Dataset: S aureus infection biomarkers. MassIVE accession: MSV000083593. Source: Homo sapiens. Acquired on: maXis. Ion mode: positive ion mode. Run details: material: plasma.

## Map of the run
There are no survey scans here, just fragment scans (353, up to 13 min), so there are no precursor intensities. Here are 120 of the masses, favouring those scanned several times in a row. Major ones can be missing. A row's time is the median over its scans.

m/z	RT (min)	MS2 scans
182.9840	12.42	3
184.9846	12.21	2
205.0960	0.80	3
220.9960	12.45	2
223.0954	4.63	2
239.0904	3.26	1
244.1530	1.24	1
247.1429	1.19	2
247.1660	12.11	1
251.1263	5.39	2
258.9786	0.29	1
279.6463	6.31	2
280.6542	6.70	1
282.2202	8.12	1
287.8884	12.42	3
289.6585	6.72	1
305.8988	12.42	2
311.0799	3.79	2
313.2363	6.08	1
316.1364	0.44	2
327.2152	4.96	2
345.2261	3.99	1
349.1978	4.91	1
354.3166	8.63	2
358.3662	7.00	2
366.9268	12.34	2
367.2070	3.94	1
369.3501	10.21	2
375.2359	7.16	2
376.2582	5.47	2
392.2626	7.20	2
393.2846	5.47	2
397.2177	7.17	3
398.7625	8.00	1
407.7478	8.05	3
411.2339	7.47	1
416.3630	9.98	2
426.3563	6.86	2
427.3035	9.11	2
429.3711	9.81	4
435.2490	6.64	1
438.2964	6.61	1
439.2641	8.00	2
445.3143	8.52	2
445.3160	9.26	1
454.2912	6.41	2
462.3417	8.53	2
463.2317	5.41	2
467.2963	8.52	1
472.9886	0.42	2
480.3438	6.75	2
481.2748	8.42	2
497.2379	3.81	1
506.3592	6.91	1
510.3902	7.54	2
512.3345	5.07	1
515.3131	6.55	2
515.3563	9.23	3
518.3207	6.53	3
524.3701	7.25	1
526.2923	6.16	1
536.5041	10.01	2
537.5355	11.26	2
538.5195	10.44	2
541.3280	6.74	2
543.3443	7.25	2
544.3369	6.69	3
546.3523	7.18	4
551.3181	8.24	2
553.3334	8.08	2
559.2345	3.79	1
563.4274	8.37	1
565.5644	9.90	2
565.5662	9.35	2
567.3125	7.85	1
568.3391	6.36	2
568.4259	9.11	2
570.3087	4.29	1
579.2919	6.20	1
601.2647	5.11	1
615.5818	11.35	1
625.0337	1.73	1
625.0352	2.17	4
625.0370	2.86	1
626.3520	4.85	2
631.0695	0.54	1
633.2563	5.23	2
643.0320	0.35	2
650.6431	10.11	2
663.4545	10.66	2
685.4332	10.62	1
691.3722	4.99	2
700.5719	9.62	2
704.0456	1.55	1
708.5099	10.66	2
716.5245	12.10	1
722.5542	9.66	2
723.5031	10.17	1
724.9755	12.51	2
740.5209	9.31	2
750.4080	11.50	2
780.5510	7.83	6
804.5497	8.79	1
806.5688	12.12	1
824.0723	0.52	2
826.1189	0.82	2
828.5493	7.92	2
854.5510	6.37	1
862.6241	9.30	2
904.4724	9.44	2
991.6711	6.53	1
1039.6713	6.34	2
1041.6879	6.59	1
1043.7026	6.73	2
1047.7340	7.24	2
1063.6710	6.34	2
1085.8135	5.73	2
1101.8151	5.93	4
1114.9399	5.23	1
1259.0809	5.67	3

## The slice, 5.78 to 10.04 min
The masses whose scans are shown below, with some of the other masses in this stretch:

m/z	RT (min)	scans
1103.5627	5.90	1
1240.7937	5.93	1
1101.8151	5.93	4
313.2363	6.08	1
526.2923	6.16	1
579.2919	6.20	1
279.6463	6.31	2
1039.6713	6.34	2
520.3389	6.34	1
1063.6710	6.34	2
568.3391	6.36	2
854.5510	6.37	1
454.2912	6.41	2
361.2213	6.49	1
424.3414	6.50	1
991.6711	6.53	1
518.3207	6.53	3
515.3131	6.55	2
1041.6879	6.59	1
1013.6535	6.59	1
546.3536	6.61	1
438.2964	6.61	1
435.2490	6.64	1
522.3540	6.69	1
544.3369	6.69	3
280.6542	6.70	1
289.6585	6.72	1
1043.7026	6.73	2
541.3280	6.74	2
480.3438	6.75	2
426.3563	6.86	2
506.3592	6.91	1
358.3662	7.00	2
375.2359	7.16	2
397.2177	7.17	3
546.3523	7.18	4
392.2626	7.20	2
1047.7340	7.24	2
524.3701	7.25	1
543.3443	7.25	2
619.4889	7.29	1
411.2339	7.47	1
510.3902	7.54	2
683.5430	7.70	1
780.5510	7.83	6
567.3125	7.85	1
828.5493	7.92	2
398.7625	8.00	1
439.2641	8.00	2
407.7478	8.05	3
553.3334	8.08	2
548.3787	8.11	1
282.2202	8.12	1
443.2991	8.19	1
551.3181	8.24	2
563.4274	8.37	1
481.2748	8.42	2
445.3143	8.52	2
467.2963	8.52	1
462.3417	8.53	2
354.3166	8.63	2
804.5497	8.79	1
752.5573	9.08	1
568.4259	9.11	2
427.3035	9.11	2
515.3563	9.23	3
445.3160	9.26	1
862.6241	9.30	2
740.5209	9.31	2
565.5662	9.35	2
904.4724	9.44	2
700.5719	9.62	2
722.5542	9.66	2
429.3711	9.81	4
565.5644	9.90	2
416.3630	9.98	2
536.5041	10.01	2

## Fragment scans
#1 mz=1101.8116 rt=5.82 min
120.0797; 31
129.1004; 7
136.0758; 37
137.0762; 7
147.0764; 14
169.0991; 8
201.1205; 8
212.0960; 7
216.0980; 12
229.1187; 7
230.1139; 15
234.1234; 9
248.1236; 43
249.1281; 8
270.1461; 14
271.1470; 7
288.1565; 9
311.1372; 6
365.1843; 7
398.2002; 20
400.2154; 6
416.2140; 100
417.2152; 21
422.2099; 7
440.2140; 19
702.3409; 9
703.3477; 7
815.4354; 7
Fragments with one fitting formula: 136.0758 C8H10NO+, 120.0797 C8H10N+. Possible markers: 136.0758 (tyrosine immonium), 120.0797 (phenylalanine immonium).

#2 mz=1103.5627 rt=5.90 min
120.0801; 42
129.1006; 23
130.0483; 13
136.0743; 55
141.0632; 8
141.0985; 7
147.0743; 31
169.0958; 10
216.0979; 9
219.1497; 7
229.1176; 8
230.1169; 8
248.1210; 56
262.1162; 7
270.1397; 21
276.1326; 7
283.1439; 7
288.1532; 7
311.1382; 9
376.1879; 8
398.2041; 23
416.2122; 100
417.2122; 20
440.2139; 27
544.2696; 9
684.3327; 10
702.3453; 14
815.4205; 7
Fragments with one fitting formula: 130.0483 C5H8NO3+, 120.0801 C8H10N+. Possible markers: 120.0801 (phenylalanine immonium).

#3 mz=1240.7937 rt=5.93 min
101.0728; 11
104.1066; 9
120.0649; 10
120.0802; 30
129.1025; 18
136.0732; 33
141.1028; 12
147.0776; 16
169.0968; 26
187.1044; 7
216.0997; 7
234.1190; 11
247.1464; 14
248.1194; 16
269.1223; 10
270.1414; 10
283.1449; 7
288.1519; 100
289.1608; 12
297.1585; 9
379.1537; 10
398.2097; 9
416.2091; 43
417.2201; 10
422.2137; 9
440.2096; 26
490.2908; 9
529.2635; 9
Ion formula probably C57H106N15O15+. Estimated probability 0.63.

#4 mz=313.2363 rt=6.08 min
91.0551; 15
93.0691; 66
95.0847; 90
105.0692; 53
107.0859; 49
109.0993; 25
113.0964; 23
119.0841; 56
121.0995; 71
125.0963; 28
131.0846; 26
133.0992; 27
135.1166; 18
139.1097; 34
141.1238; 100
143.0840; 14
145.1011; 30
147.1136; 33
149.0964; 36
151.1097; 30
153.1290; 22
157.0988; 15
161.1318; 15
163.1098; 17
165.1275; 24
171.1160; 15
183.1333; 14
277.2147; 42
Losses from the precursor: 2 H2O to 277.2147. Ion formula probably C18H33O4+. Another ion of the same compound would help confirm this. Estimated probability 0.74.

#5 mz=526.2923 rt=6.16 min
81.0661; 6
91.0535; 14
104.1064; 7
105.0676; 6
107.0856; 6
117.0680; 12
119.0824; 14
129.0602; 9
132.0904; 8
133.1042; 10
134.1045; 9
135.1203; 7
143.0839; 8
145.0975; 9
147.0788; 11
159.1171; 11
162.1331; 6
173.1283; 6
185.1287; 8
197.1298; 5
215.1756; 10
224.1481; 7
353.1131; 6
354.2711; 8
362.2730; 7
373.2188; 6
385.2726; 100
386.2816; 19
Peaks explained: 386.2816 C21H41NO3P+, 385.2726 C25H37O3+. Fragments are those of a lysophosphatidylethanolamine. Mass fits LPE 22:6, C27H44NO7P, as [M+H]+.

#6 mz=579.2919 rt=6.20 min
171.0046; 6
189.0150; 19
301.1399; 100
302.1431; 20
Composition C32H44NaO8+; not identified further. Estimated probability 0.91.

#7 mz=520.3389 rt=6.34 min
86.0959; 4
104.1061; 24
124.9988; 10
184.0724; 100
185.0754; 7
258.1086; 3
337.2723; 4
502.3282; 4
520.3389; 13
Assigned product ions: 502.3282 C26H49NO6P+, 184.0724 C5H15NO4P+, 124.9988 C2H6O4P+, 104.1061 C5H14NO+. lysophosphatidylcholine; LPC 18:2; C26H50NO7P; [M+H]+. Double-bond position and branching are not determined.

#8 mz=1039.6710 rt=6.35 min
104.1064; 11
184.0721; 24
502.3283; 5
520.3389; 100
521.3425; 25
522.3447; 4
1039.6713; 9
Comes out with scan 7, and together they fit one molecule, C26H50NO7P, as [M+H]+ there and [2M+H]+ here. So this ion is probably C52H101N2O14P2+.

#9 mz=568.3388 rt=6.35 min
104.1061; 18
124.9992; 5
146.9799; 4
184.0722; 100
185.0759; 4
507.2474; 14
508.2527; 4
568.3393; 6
Fragment formulas: 184.0722 C5H15NO4P+, 124.9992 C2H6O4P+, 104.1061 C5H14NO+. Probably LPC 22:6, C30H50NO7P, as [M+H]+. Estimated probability 0.83.

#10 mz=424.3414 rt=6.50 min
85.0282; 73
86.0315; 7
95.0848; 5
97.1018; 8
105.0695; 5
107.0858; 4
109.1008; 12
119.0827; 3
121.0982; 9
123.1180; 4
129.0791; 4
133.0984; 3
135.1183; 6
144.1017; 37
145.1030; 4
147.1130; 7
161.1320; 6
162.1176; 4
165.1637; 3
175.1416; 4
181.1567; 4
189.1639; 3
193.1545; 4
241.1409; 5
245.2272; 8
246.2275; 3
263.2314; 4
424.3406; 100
Lipid CAR 18:2 (C25H46NO4, [M]+); chains and positions are not fixed. Estimated probability 0.91.

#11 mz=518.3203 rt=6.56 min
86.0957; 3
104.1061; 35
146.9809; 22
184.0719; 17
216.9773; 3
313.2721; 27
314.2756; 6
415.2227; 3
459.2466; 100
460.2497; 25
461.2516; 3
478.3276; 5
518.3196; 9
Assigned ions: 459.2466 C21H41NaO7P+, 104.1061 C5H14NO+. Tentative: LPC 16:0 (C24H50NO7P, [M+Na]+). Belongs to lysophosphatidylcholine.

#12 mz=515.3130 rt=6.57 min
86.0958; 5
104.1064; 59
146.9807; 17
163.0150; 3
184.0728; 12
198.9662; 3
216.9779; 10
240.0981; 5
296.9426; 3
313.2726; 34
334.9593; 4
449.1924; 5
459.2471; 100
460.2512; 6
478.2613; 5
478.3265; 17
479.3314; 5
Losses from the precursor: C4H8 to 459.2471. Fragments with one fitting formula: 104.1064 C5H14NO+, 86.0958 C5H12N+. Possible markers: 104.1064 (choline).

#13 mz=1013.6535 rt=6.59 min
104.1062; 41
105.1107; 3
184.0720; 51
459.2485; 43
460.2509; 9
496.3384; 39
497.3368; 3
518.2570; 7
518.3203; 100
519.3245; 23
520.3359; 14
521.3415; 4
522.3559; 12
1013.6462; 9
Comes out with scan 11, and together they fit one molecule, C24H50NO7P, as [M+Na]+ there and [2M+Na]+ here. So this ion is probably C48H100N2NaO14P2+.

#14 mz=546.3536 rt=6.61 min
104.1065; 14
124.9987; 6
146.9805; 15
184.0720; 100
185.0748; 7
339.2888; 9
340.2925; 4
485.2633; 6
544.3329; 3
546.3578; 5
Probably LPC 20:3, C28H52NO7P, as [M+H]+. Estimated probability 0.72.

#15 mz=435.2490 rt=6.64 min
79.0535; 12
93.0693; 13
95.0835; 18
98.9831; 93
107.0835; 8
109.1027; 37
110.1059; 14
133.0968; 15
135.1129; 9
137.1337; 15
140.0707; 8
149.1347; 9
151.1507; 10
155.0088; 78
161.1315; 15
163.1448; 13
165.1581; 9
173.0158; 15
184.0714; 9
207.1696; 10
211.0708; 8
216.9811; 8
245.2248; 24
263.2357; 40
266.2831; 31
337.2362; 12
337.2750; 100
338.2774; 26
Fragments with one fitting formula: 161.1315 C12H17+, 140.0707 C7H10NO2+, 93.0693 C7H9+, 79.0535 C6H7+.

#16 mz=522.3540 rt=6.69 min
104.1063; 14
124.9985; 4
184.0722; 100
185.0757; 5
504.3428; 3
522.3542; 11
[M+H]+ of LPC 18:1, C26H52NO7P (rule-based lipid annotation).

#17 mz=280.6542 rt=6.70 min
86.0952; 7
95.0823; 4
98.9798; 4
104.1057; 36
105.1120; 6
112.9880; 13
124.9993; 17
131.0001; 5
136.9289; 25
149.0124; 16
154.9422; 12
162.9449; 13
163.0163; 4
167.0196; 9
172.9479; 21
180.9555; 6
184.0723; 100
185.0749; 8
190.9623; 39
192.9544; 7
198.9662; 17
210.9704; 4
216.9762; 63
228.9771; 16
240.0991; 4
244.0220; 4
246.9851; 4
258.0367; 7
Unknown.

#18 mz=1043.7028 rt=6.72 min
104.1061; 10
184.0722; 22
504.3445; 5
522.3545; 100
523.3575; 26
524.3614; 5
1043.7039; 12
Elutes with scan 16, and the two masses fit one molecule, C26H52NO7P, as [M+H]+ there and [2M+H]+ here. That would make the ion C52H105N2O14P2+.

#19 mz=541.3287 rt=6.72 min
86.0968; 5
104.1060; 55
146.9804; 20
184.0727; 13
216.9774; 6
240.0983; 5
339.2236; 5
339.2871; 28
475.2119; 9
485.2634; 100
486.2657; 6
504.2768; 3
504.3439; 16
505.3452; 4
Losses from the precursor: C4H8 to 485.2634. Fragments with one fitting formula: 104.1060 C5H14NO+, 86.0968 C5H12N+. Possible markers: 104.1060 (choline).

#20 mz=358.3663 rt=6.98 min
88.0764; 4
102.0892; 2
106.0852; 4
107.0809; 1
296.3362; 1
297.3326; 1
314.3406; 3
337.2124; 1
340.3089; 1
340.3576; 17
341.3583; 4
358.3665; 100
Ion formula probably C22H48NO2+. A better scan would help confirm this.

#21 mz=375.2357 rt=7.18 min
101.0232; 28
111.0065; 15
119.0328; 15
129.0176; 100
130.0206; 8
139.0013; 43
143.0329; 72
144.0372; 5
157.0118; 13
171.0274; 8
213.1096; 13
Likely formula C19H34O7 ([M+H]+, ion C19H35O7+). Estimated probability 0.98. Class: Carboxylic acids and derivatives.

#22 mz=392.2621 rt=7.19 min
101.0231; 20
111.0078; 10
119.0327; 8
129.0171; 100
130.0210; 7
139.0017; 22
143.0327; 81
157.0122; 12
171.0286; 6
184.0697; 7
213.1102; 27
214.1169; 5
Elutes with scan 21, and the two masses fit one molecule, C19H34O7, as [M+H]+ there and [M+NH4]+ here. [M+NH4]+ of C19H34O7; a weak lead is CCCCCCCOC(=O)C(O)(CC(=O)OCCC)CC(=O)OCCC or something close to it. Estimated probability 0.50.

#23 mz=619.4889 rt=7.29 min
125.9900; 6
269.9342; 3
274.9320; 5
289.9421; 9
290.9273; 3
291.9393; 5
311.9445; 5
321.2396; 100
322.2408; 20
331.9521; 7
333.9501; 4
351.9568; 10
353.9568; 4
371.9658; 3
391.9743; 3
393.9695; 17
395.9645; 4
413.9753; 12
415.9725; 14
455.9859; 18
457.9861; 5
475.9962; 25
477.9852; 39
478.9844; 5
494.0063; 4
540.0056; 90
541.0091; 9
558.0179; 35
Composition C36H68NaO6+; not identified further. Some main peaks are unassigned, so the spectrum may be mixed.

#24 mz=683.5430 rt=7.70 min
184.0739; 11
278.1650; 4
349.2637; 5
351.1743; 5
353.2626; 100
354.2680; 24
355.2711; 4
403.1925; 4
Composition C38H76NaO8+; not identified further. Estimated probability 0.95.

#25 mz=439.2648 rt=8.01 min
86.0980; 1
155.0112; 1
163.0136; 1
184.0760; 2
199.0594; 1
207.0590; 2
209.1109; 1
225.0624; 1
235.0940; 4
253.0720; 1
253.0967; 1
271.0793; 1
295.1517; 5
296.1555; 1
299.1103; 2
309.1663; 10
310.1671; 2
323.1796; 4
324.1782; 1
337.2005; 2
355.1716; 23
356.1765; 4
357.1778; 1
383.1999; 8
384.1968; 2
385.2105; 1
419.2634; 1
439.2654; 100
Losses from the precursor: C4H8 to 383.1999. Likely formula C22H40O7 ([M+Na]+, ion C22H40NaO7+). Estimated probability 0.85. Class: Carboxylic acids and derivatives.
Chance of each structure for C22H40O7 [M+Na]+:
  CCCCCCOC(=O)CC(O)(CC(=O)OCCCCCC)C(=O)OCCCC (0.10)
  CCCCCCOC(=O)CC(O)(CC(=O)OCCCC)C(=O)OCCCCCC (in silico) (0.09)
  something else (0.81)

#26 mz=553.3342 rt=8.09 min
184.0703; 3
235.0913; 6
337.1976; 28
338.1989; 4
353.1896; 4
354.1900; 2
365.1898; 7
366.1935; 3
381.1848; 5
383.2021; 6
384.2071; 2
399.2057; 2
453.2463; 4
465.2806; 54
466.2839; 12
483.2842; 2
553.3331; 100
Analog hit: Butyryl trihexyl citrate | CCCCCCOC(=O)CC(CC(=O)OCCCCCC)(OC(=O)CCC)C(=O)OCCCCCC | [M+Na]+ | delta +15.9949 | +O. Ion C28H50NaO9+, neutral C28H50O9. Suggests an extra oxygen (hydroxylated or oxidized form). Treat the relationship as a lead only.

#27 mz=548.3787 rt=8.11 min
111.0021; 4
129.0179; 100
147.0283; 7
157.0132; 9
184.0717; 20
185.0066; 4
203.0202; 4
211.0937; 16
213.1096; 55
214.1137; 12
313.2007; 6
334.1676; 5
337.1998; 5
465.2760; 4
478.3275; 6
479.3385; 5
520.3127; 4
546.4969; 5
Appears at about the same time as scan 26, and the two masses fit one molecule, C28H50O9, as [M+Na]+ there and [M+NH4]+ here. That would make the ion C28H54NO9+.

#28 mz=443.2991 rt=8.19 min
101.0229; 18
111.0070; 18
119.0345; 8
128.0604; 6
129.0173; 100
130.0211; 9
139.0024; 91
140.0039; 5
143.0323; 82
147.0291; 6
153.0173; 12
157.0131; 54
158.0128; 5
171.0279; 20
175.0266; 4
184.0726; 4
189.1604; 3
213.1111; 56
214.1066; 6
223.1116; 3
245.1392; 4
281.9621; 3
Ion formula probably C24H43O7+. Estimated probability 0.66.

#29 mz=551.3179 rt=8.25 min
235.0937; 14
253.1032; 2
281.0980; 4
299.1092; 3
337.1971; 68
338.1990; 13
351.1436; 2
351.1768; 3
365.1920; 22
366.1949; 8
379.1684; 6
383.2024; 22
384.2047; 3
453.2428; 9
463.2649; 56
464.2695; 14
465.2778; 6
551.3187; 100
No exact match. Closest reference: Butyryl trihexyl citrate, CCCCCCOC(=O)CC(CC(=O)OCCCCCC)(OC(=O)CCC)C(=O)OCCCCCC ([M+Na]+ 537.3398), shifted by +13.9793 (+O -H2). Formula C28H48O9, [M+Na]+. Most simply CH2 oxidized to a carbonyl, position undetermined. Treat the relationship as a lead only.

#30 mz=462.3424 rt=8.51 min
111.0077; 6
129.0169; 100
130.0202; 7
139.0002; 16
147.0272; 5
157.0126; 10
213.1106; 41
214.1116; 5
Peaks explained: 213.1106 C11H17O4+, 157.0126 C6H5O5+, 129.0169 C5H5O4+. Likely formula C24H44O7 ([M+NH4]+, ion C24H48NO7+). Estimated probability 0.99.
Chance of each structure for C24H44O7 [M+NH4]+:
  trihexyl 2-hydroxypropane-1,2,3-tricarboxylate, CCCCCCOC(=O)CC(O)(CC(=O)OCCCCCC)C(=O)OCCCCCC (0.44)
  tris(4-methylpentyl) 2-hydroxypropane-1,2,3-tricarboxylate, CC(C)CCCOC(=O)CC(O)(CC(=O)OCCCC(C)C)C(=O)OCCCC(C)C (0.07)
  tris(3-methylpentyl) 2-hydroxypropane-1,2,3-tricarboxylate, CCC(C)CCOC(=O)CC(O)(CC(=O)OCCC(C)CC)C(=O)OCCC(C)CC (0.05)
  CC(C)CC(C)OC(=O)CC(O)(CC(=O)OC(C)CC(C)C)C(=O)OC(C)CC(C)C (0.04)
  tris(2-methylpentyl) 2-hydroxypropane-1,2,3-tricarboxylate, CCCC(C)COC(=O)CC(O)(CC(=O)OCC(C)CCC)C(=O)OCC(C)CCC (0.04)
  something else (0.36)

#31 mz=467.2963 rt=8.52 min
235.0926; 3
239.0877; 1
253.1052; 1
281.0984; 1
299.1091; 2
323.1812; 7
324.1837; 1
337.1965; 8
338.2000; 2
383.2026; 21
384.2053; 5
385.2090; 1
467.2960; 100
Comes out with scan 30, and the two masses fit one molecule, C24H44O7, as [M+NH4]+ there and [M+Na]+ here. The ion is then C24H44NaO7+.
Chance of each structure for C24H44O7 [M+Na]+:
  trihexyl 2-hydroxypropane-1,2,3-tricarboxylate, CCCCCCOC(=O)CC(O)(CC(=O)OCCCCCC)C(=O)OCCCCCC (0.21)
  tris(3-methylpentyl) 2-hydroxypropane-1,2,3-tricarboxylate, CCC(C)CCOC(=O)CC(O)(CC(=O)OCCC(C)CC)C(=O)OCCC(C)CC (0.06)
  tris(2-methylpentyl) 2-hydroxypropane-1,2,3-tricarboxylate, CCCC(C)COC(=O)CC(O)(CC(=O)OCC(C)CCC)C(=O)OCC(C)CCC (0.05)
  CC(C)C(C)COC(=O)CC(O)(CC(=O)OCC(C)C(C)C)C(=O)OCC(C)C(C)C (0.05)
  CCC(C)(C)COC(=O)CC(O)(CC(=O)OCC(C)(C)CC)C(=O)OCC(C)(C)CC (0.04)
  something else (0.59)

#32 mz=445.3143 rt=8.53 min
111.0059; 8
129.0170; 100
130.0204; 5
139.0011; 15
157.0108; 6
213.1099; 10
Elutes with scan 30, and together they fit one molecule, C24H44O7, as [M+NH4]+ there and [M+H]+ here. Assigned ions: 213.1099 C11H17O4+, 129.0170 C5H5O4+. [M+H]+ of C24H44O7; a weak lead is trihexyl 2-hydroxypropane-1,2,3-tricarboxylate, CCCCCCOC(=O)CC(O)(CC(=O)OCCCCCC)C(=O)OCCCCCC or something close to it. Estimated probability 0.50.
Chance of each structure for C24H44O7 [M+H]+:
  trihexyl 2-hydroxypropane-1,2,3-tricarboxylate, CCCCCCOC(=O)CC(O)(CC(=O)OCCCCCC)C(=O)OCCCCCC (0.48)
  CC(C)C(C)COC(=O)CC(O)(CC(=O)OCC(C)C(C)C)C(=O)OCC(C)C(C)C (0.06)
  trihexan-2-yl 2-hydroxypropane-1,2,3-tricarboxylate, CCCCC(C)OC(=O)CC(O)(CC(=O)OC(C)CCCC)C(=O)OC(C)CCCC (0.05)
  tris(2-methylpentyl) 2-hydroxypropane-1,2,3-tricarboxylate, CCCC(C)COC(=O)CC(O)(CC(=O)OCC(C)CCC)C(=O)OCC(C)CCC (0.04)
  something else (0.37)

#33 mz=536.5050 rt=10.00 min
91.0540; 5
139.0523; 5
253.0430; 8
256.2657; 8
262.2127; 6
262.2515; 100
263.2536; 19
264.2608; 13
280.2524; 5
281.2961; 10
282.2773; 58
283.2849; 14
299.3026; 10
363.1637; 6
Assigned ions: 282.2773 C18H36NO+, 262.2515 C18H32N+, 91.0540 C7H7+. Likely formula C34H65NO3 ([M+H]+, ion C34H66NO3+). Estimated probability 0.96. Class: Sphingolipids.

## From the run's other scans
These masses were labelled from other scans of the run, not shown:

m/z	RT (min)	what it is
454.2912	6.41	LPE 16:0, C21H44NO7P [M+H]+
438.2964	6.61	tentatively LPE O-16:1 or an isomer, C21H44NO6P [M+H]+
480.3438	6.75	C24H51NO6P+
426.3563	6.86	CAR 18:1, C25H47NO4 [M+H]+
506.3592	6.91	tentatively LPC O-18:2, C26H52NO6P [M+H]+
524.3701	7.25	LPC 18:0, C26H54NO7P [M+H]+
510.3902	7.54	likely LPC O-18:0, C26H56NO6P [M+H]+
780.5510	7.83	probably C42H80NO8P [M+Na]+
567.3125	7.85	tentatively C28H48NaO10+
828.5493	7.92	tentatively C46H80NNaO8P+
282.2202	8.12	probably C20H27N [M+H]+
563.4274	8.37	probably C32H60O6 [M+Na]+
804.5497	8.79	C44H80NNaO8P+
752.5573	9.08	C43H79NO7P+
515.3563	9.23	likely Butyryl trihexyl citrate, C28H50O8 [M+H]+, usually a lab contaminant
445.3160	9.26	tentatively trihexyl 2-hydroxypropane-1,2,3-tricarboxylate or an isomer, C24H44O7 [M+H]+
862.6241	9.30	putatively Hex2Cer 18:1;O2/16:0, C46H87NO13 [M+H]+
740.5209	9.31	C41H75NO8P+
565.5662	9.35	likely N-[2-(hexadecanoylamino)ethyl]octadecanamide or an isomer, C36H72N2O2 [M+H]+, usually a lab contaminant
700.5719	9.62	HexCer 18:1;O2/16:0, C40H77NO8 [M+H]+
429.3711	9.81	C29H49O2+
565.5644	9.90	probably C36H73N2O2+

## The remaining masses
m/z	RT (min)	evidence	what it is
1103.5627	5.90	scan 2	unknown
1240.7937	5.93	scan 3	tentatively C57H106N15O15+
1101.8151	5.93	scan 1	unknown
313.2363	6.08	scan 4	tentatively C18H33O4+
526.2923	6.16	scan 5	LPE 22:6, C27H44NO7P [M+H]+
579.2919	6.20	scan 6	C32H44NaO8+
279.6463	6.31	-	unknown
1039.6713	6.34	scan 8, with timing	probably [2M+H]+ of the molecule that gives 520.3389 (LPC 18:2)
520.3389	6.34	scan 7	LPC 18:2, C26H50NO7P [M+H]+
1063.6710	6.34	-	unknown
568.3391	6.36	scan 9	likely LPC 22:6, C30H50NO7P [M+H]+
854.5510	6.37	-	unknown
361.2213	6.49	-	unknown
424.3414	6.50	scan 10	CAR 18:2, C25H46NO4 [M]+
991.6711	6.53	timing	probably [2M+H]+ of the molecule that gives 518.3207 (tentatively LPC 16:0 or an isomer)
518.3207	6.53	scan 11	tentatively LPC 16:0 or an isomer, C24H50NO7P [M+Na]+
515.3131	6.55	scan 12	unknown
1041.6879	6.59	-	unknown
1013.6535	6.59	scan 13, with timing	probably [2M+Na]+ of the molecule that gives 518.3207 (tentatively LPC 16:0 or an isomer)
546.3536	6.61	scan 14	likely LPC 20:3, C28H52NO7P [M+H]+
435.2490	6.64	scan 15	unknown
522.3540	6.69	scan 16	LPC 18:1, C26H52NO7P [M+H]+
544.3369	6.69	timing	probably [M+Na]+ of the molecule that gives 522.3540 (LPC 18:1)
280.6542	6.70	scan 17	unknown
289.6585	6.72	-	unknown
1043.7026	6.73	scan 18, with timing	probably [2M+H]+ of the molecule that gives 522.3540 (LPC 18:1)
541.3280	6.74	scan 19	unknown
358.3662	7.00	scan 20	tentatively C22H48NO2+
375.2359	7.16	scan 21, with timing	probably [M+H]+ of the molecule that gives 392.2626 (tentatively CCCCCCCOC(=O)C(O)(CC(=O)OCCC)CC(=O)OCCC or an isomer)
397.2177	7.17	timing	probably [M+Na]+ of the molecule that gives 392.2626 (tentatively CCCCCCCOC(=O)C(O)(CC(=O)OCCC)CC(=O)OCCC or an isomer)
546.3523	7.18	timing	probably [M+Na]+ of the molecule that gives 524.3701 (LPC 18:0)
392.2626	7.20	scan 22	tentatively CCCCCCCOC(=O)C(O)(CC(=O)OCCC)CC(=O)OCCC or an isomer, C19H34O7 [M+NH4]+
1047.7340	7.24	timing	probably [2M+H]+ of the molecule that gives 524.3701 (LPC 18:0)
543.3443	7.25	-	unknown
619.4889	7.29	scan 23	probably C36H68NaO6+ (the spectrum may be mixed)
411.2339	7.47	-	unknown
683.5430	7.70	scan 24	C38H76NaO8+
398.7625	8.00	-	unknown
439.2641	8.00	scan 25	probably C22H40O7 [M+Na]+
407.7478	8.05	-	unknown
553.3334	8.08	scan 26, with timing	probably [M+Na]+ of the molecule that gives 548.3787 (C28H50O9)
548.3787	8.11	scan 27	probably C28H50O9 [M+NH4]+
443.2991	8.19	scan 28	tentatively C24H43O7+
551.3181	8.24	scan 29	probably C28H48O9 [M+Na]+
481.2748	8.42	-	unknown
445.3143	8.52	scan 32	tentatively trihexyl 2-hydroxypropane-1,2,3-tricarboxylate or an isomer, C24H44O7 [M+H]+
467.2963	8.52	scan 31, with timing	probably [M+Na]+ of the molecule that gives 445.3143 (C24H44O7)
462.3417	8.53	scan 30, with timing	probably [M+NH4]+ of the molecule that gives 445.3143 (C24H44O7)
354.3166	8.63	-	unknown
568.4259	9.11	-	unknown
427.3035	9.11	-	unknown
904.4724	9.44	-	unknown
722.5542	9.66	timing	probably [M+Na]+ of the molecule that gives 700.5719 (HexCer 18:1;O2/16:0)
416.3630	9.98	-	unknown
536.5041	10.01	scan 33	probably C34H65NO3 [M+H]+

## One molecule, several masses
- At 6.34 min, 2 masses probably come from one molecule, LPC 18:2 (C26H50NO7P): 520.3389 [M+H]+ and 1039.6713 [2M+H]+.
- At 6.53 min, 3 masses probably come from one molecule, tentatively LPC 16:0 or an isomer (C24H50NO7P): 518.3207 [M+Na]+, 991.6711 [2M+H]+ and 1013.6535 [2M+Na]+.
- At 6.69 min, 3 masses probably come from one molecule, LPC 18:1 (C26H52NO7P): 522.3540 [M+H]+, 544.3369 [M+Na]+ and 1043.7026 [2M+H]+.
- At 7.20 min, 3 masses probably come from one molecule, tentatively CCCCCCCOC(=O)C(O)(CC(=O)OCCC)CC(=O)OCCC or an isomer (C19H34O7): 392.2626 [M+NH4]+, 375.2359 [M+H]+ and 397.2177 [M+Na]+.
- At 7.25 min, 3 masses probably come from one molecule, LPC 18:0 (C26H54NO7P): 524.3701 [M+H]+, 546.3523 [M+Na]+ and 1047.7340 [2M+H]+.
- At 8.11 min, 2 masses probably come from one molecule, C28H50O9: 548.3787 [M+NH4]+ and 553.3334 [M+Na]+.
- At 8.52 min, 3 masses probably come from one molecule, tentatively trihexyl 2-hydroxypropane-1,2,3-tricarboxylate or an isomer (C24H44O7): 445.3143 [M+H]+, 467.2963 [M+Na]+ and 462.3417 [M+NH4]+.
- At 9.62 min, 2 masses probably come from one molecule, HexCer 18:1;O2/16:0 (C40H77NO8): 700.5719 [M+H]+ and 722.5542 [M+Na]+.